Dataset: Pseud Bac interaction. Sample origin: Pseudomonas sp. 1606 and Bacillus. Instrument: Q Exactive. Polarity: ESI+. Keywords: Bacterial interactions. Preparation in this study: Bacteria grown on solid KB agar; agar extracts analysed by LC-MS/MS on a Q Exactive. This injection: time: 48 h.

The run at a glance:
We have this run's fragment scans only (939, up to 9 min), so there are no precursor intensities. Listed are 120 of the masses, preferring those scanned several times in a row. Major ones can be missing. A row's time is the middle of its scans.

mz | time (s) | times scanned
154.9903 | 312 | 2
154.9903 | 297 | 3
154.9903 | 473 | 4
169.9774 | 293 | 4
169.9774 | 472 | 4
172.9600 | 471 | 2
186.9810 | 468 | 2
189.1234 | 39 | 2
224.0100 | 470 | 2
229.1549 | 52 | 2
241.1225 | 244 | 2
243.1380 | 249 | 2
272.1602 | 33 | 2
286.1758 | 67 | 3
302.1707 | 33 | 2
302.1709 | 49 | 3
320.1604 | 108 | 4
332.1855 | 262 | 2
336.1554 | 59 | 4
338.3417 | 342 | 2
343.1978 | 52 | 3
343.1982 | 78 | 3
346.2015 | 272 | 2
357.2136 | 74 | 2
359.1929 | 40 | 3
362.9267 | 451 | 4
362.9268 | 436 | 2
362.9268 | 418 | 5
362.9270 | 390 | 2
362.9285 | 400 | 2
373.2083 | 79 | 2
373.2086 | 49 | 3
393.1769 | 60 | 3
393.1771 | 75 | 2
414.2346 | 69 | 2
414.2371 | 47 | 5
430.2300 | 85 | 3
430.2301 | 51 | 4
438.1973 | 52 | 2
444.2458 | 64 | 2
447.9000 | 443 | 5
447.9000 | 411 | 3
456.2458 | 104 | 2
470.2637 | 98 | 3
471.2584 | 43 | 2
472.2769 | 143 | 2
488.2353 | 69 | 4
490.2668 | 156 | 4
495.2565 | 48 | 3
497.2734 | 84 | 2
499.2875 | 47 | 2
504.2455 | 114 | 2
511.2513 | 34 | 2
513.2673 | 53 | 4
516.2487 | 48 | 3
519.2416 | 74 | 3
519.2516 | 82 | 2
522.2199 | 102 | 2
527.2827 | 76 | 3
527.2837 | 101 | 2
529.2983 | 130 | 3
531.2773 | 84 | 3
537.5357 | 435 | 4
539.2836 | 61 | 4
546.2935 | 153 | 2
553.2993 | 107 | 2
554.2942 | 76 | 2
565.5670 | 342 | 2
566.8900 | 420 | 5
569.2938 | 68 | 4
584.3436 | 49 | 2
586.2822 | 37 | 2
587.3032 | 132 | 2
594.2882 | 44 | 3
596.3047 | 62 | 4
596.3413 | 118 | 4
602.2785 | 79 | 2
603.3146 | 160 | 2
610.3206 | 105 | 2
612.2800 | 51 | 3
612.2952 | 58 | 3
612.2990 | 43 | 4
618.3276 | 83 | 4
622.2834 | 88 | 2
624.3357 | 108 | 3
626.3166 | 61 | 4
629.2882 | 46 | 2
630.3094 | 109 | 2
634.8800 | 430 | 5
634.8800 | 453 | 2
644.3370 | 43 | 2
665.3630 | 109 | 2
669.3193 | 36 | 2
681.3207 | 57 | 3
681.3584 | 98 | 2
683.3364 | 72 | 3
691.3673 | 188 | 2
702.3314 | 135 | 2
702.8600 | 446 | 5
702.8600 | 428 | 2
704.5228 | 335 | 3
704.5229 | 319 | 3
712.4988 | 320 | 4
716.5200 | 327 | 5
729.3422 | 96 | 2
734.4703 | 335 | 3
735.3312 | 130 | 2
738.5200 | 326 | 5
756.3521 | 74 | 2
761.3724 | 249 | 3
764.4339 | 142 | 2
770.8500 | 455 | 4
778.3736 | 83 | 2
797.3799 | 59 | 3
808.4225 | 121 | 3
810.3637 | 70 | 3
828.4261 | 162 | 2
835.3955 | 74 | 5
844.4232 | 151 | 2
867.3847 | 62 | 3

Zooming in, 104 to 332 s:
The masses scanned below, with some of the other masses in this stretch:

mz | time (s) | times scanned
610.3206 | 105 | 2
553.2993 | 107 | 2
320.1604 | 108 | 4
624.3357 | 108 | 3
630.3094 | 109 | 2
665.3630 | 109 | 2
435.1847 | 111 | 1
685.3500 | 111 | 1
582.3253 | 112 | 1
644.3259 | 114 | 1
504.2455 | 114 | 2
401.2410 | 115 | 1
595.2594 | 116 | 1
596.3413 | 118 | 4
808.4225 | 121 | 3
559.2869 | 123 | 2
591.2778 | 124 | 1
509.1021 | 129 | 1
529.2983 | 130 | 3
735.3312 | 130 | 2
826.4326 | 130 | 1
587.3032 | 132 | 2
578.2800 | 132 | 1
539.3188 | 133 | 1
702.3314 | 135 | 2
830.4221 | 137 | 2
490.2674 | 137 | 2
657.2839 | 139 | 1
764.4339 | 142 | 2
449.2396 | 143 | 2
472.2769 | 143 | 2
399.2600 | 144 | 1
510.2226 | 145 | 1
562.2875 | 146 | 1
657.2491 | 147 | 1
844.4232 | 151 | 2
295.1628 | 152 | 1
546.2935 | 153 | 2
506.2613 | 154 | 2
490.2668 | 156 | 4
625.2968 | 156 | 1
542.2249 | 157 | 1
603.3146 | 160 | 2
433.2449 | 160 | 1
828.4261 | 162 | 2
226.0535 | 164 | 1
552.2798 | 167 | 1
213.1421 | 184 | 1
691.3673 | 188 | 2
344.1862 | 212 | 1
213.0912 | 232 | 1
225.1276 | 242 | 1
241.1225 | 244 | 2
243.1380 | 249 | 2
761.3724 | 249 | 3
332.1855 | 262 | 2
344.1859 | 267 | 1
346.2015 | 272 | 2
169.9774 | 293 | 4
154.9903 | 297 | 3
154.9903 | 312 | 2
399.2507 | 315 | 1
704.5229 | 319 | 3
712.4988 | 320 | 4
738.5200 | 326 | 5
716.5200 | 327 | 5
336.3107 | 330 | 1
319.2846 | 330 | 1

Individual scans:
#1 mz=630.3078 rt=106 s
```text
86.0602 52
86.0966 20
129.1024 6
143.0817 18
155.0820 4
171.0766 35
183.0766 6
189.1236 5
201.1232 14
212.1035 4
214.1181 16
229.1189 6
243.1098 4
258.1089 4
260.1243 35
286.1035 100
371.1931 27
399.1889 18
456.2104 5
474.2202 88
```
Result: Assigned ions: 474.2202 C19H32N5O9+, 286.1035 C11H16N3O6+, 86.0602 C4H8NO+. C26H44N7O11+; most likely C26H43N7O11 as [M+H]+. No structure assigned. (p = 0.96)

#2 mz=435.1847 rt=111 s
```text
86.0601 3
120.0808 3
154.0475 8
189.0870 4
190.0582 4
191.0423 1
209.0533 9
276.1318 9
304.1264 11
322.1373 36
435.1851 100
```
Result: Assigned product ions: 322.1373 C13H21N3NaO5+, 304.1264 C13H19N3NaO4+, 276.1318 C12H19N3NaO3+, 209.0533 C7H10N2NaO4+, 189.0870 C7H13N2O4+, 154.0475 C5H9NNaO3+. C18H28N4NaO7+; most likely C18H28N4O7 as [M+Na]+. No structure assigned. (p = 0.97)

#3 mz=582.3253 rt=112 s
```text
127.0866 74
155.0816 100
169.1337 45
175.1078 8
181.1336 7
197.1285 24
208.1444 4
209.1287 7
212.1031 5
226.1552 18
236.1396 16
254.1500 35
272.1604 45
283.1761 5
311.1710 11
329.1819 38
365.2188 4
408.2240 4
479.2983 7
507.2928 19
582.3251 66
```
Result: Assigned ions: 272.1604 C12H22N3O4+, 169.1337 C9H17N2O+, 155.0816 C7H11N2O2+, 127.0866 C6H11N2O+. C26H44N7O8+; most likely C26H43N7O8 as [M+H]+. No structure assigned. (p = 0.90).
Candidates for C26H43N7O8 [M+H]+, with the chance of each:
- CC(C)C(NC(=O)C1CCCN1C(=O)CN)C(=O)NCC(=O)N1CCCC1C(=O)NC(C(=O)NCC(=O)O)C(C)C (in silico) 0.18
- not listed 0.82

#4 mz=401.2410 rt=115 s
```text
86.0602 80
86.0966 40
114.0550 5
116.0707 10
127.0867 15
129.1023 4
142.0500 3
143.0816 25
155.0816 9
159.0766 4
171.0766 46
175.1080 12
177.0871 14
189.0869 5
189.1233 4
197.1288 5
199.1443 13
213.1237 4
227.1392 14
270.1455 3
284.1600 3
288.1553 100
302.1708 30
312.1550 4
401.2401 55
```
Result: Fragment formulas: 302.1708 C13H24N3O5+, 288.1553 C12H22N3O5+, 171.0766 C7H11N2O3+, 143.0816 C6H11N2O2+, 86.0966 C5H12N+, 86.0602 C4H8NO+. C18H33N4O6+; most likely C18H32N4O6 as [M+H]+. No structure assigned. (p = 0.95) Class: Carboxylic acids and derivatives.

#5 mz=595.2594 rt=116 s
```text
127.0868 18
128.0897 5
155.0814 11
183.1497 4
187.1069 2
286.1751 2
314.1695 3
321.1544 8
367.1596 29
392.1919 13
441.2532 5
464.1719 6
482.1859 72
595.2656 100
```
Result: Low-mass fragments fit 155.0814 C7H11N2O2+, 127.0868 C6H11N2O+.

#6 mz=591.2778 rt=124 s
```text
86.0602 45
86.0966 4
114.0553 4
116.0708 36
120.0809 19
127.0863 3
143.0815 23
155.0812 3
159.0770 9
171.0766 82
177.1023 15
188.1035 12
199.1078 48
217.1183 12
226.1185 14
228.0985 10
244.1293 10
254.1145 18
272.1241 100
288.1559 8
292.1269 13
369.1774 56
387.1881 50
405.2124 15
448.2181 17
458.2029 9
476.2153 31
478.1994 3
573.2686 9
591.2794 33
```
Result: Fragment formulas: 272.1241 C11H18N3O5+, 171.0766 C7H11N2O3+. C27H39N6O9+; most likely C27H38N6O9 as [M+H]+. No structure assigned. (p = 0.93)

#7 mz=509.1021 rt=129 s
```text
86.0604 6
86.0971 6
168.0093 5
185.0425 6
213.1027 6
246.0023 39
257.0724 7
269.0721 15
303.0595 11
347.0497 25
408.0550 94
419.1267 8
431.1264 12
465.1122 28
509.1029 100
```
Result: C20H26N2NaO8S2+; most likely C20H26N2O8S2 as [M+Na]+. No structure assigned. (p = 0.93) Class: Carboxylic acids and derivatives. Another ion of the same compound would help confirm this.

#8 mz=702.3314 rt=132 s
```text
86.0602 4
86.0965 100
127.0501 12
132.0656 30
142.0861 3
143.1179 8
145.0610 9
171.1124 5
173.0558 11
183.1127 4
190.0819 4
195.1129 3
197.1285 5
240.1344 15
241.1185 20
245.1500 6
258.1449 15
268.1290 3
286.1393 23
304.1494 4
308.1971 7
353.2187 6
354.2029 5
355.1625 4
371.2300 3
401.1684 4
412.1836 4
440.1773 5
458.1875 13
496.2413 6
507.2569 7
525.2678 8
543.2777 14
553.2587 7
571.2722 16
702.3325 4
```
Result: Fragments: 286.1393 C12H20N3O5+, 241.1185 C11H17N2O4+, 132.0656 C5H10NO3+, 86.0965 C5H12N+. C29H48N7O13+; most likely C29H47N7O13 as [M+H]+. No structure assigned. (p = 0.97) Class: Carboxylic acids and derivatives.

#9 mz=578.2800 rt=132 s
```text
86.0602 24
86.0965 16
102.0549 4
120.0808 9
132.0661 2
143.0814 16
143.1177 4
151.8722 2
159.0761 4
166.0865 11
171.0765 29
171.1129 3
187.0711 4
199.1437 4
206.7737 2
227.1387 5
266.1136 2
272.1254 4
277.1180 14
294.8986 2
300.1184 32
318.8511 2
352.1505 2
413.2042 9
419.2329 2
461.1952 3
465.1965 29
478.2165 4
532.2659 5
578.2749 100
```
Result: Low-mass fragments fit 171.0765 C7H11N2O3+, 143.0814 C6H11N2O2+, 120.0808 C8H10N+, 86.0965 C5H12N+, 86.0602 C4H8NO+. Often a marker: 120.0808 (phenylalanine immonium), 86.0965 (leucine or isoleucine immonium); isomers are possible.

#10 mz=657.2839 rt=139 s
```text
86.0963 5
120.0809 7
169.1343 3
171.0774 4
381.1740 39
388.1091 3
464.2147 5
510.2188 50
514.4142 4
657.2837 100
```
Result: C29H42N6NaO10+; most likely C29H42N6O10 as [M+Na]+. No structure assigned. (p = 0.89) Class: Carboxylic acids and derivatives. Another ion of the same compound would help confirm this.

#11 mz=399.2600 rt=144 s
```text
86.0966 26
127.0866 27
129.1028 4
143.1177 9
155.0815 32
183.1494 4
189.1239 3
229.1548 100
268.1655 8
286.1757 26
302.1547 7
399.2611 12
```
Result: Fragment formulas: 229.1548 C11H21N2O3+, 155.0815 C7H11N2O2+. Level 3: related to the [M+H]+ ion of diprotin A, CCC(C)C(N)C(=O)N1CCCC1C(=O)NC(C(=O)O)C(C)CC, with +C2H3NO (+57.0215 Da). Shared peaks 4, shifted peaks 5. Ion C19H35N4O5+, neutral C19H34N4O5. The link is tentative.

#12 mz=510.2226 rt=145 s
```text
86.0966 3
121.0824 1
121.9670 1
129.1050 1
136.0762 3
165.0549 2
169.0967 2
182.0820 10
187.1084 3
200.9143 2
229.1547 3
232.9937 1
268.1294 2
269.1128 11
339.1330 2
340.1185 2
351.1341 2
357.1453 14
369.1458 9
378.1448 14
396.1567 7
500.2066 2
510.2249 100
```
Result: Low-mass fragments fit 136.0762 C8H10NO+, 86.0966 C5H12N+. Often a marker: 136.0762 (tyrosine immonium), 86.0966 (leucine or isoleucine immonium); isomers are possible.

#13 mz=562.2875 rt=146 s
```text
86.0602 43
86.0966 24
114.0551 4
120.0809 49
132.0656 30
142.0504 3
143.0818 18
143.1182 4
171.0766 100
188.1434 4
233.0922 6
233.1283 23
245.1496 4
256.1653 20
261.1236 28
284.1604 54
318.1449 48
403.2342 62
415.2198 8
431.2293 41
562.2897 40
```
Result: Peaks explained: 284.1604 C13H22N3O4+, 171.0766 C7H11N2O3+. C27H40N5O8+; most likely C27H39N5O8 as [M+H]+. No structure assigned. (p = 0.98) Class: Carboxylic acids and derivatives.

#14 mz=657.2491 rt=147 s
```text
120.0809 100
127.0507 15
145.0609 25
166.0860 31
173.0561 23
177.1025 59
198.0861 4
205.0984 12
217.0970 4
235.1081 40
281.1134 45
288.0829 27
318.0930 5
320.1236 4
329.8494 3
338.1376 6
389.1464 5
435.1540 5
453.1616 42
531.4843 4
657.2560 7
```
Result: Fragment formulas: 453.1616 C19H25N4O9+, 281.1134 C13H17N2O5+, 235.1081 C12H15N2O3+, 177.1025 C10H13N2O+, 166.0860 C9H12NO2+, 120.0809 C8H10N+. C30H37N6O11+; most likely C30H36N6O11 as [M+H]+. No structure assigned. (p = 0.97).
Candidates for C30H36N6O11 [M+H]+, with the chance of each:
- NCC(=O)NC(Cc1ccccc1)C(=O)NC(CC(=O)O)C(=O)NCC(=O)NC(CC(=O)O)C(=O)NC(Cc1ccccc1)C(=O)O (in silico) 0.20
- NC(Cc1ccccc1)C(=O)NCC(=O)NC(CC(=O)O)C(=O)NCC(=O)NC(CC(=O)O)C(=O)NC(Cc1ccccc1)C(=O)O (in silico) 0.03
- not listed 0.77

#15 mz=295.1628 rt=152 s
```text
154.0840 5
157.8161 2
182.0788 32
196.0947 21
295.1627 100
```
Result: Peaks explained: 196.0947 C8H15NNaO3+, 182.0788 C7H13NNaO3+, 154.0840 C6H13NNaO2+. C13H24N2NaO4+; most likely C13H24N2O4 as [M+Na]+. No structure assigned. (p = 0.97) Class: Carboxylic acids and derivatives.

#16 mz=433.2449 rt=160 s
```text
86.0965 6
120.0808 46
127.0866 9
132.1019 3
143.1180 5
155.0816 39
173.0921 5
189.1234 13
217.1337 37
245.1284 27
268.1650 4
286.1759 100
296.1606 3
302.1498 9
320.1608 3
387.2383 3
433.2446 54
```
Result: Assigned product ions: 286.1759 C13H24N3O4+, 217.1337 C13H17N2O+, 155.0816 C7H11N2O2+, 120.0808 C8H10N+. C22H33N4O5+; most likely C22H32N4O5 as [M+H]+. No structure assigned. (p = 1.00).
Candidates for C22H32N4O5 [M+H]+, with the chance of each:
- CCC(C)C(NC(=O)CNC(=O)C1CCCN1C(=O)C(N)Cc1ccccc1)C(=O)O (in silico) 0.09
- CC(C)CC(NC(=O)CNC(=O)C1CCCN1C(=O)C(N)Cc1ccccc1)C(=O)O (in silico) 0.05
- not listed 0.86

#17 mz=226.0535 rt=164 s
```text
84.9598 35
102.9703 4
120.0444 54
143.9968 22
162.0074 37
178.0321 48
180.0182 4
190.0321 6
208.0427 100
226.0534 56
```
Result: Fragments: 208.0427 C10H10NO2S+, 120.0444 C7H6NO+. C10H12NO3S+; most likely C10H11NO3S as [M+H]+. No structure assigned. (p = 0.92).
Candidates for C10H11NO3S [M+H]+, with the chance of each:
- OCC1N=C(c2ccccc2O)SC1O (in silico) 0.05
- Oc1ccccc1C1=NC(C(O)O)CS1 (in silico) 0.04
- OCC1(O)CSC(c2ccccc2O)=N1 (in silico) 0.03
- not listed 0.88

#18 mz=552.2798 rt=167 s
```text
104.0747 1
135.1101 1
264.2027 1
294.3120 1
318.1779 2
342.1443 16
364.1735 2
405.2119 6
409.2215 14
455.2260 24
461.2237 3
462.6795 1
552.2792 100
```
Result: Assigned product ions: 455.2260 C22H32N4NaO5+, 342.1443 C18H20N3O4+. C27H39N5NaO6+; most likely C27H39N5O6 as [M+Na]+. No structure assigned. (p = 0.98).
Candidates for C27H39N5O6 [M+Na]+, with the chance of each:
- CC(C)CC(NC(=O)CNC(=O)C1CCCN1C(=O)C(N)Cc1ccccc1)C(=O)N1CCCC1C(=O)O (in silico) 0.05
- CCC(C)C(NC(=O)CNC(=O)C1CCCN1C(=O)C(N)Cc1ccccc1)C(=O)N1CCCC1C(=O)O (in silico) 0.05
- not listed 0.90

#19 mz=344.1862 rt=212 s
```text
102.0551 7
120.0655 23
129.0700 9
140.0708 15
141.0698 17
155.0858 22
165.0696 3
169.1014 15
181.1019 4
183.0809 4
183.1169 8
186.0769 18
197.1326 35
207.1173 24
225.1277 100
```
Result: Fragments: 225.1277 C16H17O+, 207.1173 C16H15+, 197.1326 C15H17+, 120.0655 C4H10NO3+. Tentative composition C20H26NO4+. (p = 0.69)

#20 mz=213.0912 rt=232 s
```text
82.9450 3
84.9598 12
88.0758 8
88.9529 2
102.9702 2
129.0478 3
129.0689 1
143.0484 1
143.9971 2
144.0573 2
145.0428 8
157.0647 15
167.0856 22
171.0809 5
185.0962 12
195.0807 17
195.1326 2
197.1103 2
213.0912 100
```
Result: Assigned product ions: 195.0807 C14H11O+, 185.0962 C13H13O+, 167.0856 C13H11+, 157.0647 C11H9O+. The ion is C14H13O2+. (p = 1.00)

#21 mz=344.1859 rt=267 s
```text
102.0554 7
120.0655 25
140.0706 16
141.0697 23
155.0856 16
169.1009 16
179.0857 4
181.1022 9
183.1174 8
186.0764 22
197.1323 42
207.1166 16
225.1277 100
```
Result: Tentative composition C20H26NO4+. (p = 0.69)

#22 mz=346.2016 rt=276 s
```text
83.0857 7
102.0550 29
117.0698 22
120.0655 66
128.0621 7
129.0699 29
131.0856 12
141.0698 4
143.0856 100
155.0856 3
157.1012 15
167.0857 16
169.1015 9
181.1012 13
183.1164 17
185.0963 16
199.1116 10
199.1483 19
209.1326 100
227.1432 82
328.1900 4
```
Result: Peaks explained: 227.1432 C16H19O+, 209.1326 C16H17+, 143.0856 C11H11+. The ion is C20H28NO4+. (p = 1.00) Class: Carboxylic acids and derivatives.

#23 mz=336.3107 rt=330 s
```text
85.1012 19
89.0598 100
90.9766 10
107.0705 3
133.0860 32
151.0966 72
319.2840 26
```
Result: Fragment formulas: 319.2840 C18H39O4+, 151.0966 C6H15O4+, 85.1012 C6H13+. [M+NH4]+ of C18H38O4; probably Triethylene Glycol Monododecyl Ether, CCCCCCCCCCCCOCCOCCOCCO or a near isomer. (p = 0.72)

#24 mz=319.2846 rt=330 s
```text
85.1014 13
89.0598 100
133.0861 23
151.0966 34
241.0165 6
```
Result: Comes out with scan 23, and the two masses fit one molecule, C18H38O4, as [M+NH4]+ there and [M+H]+ here. The ion is then C18H39O4+.

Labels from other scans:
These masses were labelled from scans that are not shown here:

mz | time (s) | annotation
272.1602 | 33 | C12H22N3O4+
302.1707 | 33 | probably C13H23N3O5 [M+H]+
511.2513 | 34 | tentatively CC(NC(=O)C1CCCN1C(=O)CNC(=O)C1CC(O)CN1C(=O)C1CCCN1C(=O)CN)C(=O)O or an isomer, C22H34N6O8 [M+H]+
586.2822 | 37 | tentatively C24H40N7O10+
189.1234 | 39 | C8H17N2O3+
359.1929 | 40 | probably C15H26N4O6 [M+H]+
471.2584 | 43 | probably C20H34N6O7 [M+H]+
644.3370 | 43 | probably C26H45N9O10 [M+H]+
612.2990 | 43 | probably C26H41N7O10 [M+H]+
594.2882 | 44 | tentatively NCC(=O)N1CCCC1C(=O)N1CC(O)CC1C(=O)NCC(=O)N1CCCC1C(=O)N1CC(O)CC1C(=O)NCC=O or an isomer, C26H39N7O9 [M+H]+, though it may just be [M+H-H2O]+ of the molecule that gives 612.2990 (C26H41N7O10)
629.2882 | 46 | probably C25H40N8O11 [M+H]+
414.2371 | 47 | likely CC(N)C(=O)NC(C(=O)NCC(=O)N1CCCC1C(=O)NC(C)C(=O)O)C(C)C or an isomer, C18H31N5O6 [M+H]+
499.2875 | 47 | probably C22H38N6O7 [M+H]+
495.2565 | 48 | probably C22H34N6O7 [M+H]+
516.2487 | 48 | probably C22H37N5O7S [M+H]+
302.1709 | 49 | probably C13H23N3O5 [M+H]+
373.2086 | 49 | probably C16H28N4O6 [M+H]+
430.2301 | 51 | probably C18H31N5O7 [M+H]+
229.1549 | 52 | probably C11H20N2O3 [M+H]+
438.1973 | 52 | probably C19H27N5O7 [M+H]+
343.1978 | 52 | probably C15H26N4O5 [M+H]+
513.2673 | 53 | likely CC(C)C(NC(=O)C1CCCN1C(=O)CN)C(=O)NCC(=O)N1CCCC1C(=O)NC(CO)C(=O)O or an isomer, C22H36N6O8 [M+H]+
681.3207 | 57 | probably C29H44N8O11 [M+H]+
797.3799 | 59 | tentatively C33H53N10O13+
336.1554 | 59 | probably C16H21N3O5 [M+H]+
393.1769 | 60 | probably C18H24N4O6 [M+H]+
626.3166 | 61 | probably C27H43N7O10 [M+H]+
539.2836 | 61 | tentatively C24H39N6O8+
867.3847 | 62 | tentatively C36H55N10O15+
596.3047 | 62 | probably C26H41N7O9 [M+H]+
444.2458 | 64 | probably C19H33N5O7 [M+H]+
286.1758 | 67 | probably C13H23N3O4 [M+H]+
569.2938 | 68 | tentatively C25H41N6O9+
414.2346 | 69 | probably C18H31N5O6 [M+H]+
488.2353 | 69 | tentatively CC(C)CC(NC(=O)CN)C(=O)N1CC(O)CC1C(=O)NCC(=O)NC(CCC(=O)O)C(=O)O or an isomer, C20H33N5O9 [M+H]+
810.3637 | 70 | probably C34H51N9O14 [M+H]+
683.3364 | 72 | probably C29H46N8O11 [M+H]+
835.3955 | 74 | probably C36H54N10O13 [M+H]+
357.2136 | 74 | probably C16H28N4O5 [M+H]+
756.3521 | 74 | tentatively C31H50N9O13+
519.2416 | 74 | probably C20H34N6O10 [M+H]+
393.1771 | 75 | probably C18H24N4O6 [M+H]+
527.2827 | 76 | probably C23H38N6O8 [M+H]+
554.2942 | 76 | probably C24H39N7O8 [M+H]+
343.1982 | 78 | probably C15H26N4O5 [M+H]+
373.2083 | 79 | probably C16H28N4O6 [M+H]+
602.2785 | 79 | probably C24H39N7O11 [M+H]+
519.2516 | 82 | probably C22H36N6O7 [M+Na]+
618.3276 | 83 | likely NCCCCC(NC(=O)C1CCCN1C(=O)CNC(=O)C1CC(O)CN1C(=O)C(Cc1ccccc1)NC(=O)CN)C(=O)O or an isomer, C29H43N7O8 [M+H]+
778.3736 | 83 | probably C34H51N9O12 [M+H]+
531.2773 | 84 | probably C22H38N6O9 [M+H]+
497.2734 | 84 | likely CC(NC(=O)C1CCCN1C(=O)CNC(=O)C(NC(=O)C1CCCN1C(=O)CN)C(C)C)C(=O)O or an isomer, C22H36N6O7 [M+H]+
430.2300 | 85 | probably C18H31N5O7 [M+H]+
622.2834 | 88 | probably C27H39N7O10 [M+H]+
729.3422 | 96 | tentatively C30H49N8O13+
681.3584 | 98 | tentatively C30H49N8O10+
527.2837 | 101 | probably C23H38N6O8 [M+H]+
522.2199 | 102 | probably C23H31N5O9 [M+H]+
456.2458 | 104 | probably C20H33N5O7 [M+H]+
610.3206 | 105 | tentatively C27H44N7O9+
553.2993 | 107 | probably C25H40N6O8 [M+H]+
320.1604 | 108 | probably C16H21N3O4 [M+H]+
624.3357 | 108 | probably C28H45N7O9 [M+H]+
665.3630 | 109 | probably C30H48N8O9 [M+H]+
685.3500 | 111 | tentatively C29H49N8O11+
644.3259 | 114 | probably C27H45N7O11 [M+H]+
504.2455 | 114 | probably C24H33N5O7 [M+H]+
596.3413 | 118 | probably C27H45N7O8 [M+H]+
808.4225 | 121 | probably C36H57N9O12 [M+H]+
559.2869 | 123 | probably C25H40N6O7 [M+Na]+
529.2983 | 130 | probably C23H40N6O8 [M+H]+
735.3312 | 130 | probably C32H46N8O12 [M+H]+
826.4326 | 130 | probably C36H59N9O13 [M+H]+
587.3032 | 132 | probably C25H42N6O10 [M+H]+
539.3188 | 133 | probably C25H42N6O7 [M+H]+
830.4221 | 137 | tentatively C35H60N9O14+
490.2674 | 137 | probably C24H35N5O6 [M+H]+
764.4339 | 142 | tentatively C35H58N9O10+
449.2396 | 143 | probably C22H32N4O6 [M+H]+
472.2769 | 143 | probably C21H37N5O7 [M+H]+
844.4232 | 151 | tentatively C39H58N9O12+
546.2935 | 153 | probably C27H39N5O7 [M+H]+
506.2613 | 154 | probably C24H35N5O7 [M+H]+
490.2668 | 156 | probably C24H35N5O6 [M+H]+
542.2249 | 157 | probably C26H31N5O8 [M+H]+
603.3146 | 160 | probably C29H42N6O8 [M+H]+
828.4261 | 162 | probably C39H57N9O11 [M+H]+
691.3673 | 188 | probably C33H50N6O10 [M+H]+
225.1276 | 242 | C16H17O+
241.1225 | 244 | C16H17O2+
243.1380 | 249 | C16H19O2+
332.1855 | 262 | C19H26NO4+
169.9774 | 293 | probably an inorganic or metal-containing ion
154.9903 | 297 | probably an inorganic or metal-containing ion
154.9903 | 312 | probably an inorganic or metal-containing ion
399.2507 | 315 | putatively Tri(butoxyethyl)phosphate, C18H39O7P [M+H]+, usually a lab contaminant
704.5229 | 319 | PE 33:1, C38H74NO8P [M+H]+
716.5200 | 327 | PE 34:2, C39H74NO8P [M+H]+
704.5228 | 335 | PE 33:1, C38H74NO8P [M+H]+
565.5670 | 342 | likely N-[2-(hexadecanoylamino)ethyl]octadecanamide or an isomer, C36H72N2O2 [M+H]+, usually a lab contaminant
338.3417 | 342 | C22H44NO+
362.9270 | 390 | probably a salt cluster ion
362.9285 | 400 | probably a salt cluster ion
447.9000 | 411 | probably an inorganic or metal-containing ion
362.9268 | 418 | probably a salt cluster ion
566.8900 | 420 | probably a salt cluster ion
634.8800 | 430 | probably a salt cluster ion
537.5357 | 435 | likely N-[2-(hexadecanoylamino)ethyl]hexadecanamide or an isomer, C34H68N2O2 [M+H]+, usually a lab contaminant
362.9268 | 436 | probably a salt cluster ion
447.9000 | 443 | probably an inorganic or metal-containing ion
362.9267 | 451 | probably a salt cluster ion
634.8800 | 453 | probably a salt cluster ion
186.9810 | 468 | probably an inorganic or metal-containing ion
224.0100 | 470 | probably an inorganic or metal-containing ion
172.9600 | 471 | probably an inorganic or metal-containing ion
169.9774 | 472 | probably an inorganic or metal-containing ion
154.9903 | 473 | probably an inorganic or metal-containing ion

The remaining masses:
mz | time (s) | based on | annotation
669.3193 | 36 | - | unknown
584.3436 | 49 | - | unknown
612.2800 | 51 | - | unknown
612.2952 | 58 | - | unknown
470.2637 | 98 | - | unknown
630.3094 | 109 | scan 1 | probably C26H43N7O11 [M+H]+
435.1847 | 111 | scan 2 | probably C18H28N4O7 [M+Na]+
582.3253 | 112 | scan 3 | probably C26H43N7O8 [M+H]+
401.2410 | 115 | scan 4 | probably C18H32N4O6 [M+H]+
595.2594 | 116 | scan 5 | unknown
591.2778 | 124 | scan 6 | probably C27H38N6O9 [M+H]+
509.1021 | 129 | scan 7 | probably C20H26N2O8S2 [M+Na]+
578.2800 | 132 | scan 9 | unknown
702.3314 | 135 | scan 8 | probably C29H47N7O13 [M+H]+
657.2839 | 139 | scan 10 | probably C29H42N6O10 [M+Na]+
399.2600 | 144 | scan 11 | probably C19H34N4O5 [M+H]+
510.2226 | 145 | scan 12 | unknown
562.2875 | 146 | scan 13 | probably C27H39N5O8 [M+H]+
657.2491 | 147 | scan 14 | probably C30H36N6O11 [M+H]+
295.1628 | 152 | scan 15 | probably C13H24N2O4 [M+Na]+
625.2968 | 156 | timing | probably [M+Na]+ of the molecule that gives 603.3146 (C29H42N6O8)
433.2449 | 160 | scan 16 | probably C22H32N4O5 [M+H]+
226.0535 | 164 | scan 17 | probably C10H11NO3S [M+H]+
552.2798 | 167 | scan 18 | probably C27H39N5O6 [M+Na]+
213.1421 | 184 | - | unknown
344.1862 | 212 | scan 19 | tentatively C20H26NO4+
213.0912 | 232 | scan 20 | C14H13O2+
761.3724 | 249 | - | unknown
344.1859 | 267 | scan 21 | tentatively C20H26NO4+
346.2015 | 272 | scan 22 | C20H28NO4+
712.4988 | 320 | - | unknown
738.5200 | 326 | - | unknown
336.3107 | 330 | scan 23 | likely Triethylene Glycol Monododecyl Ether or an isomer, C18H38O4 [M+NH4]+, usually a lab contaminant
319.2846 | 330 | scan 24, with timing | probably [M+H]+ of the molecule that gives 336.3107 (likely Triethylene Glycol Monododecyl Ether or an isomer), usually a lab contaminant
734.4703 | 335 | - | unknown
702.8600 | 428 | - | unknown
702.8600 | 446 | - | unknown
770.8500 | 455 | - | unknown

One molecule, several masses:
- At 160 s, 2 masses probably come from one molecule, C29H42N6O8: 603.3146 [M+H]+ and 625.2968 [M+Na]+.
- At 330 s, 2 masses probably come from one molecule, likely Triethylene Glycol Monododecyl Ether or an isomer (C18H38O4), usually a lab contaminant: 336.3107 [M+NH4]+ and 319.2846 [M+H]+.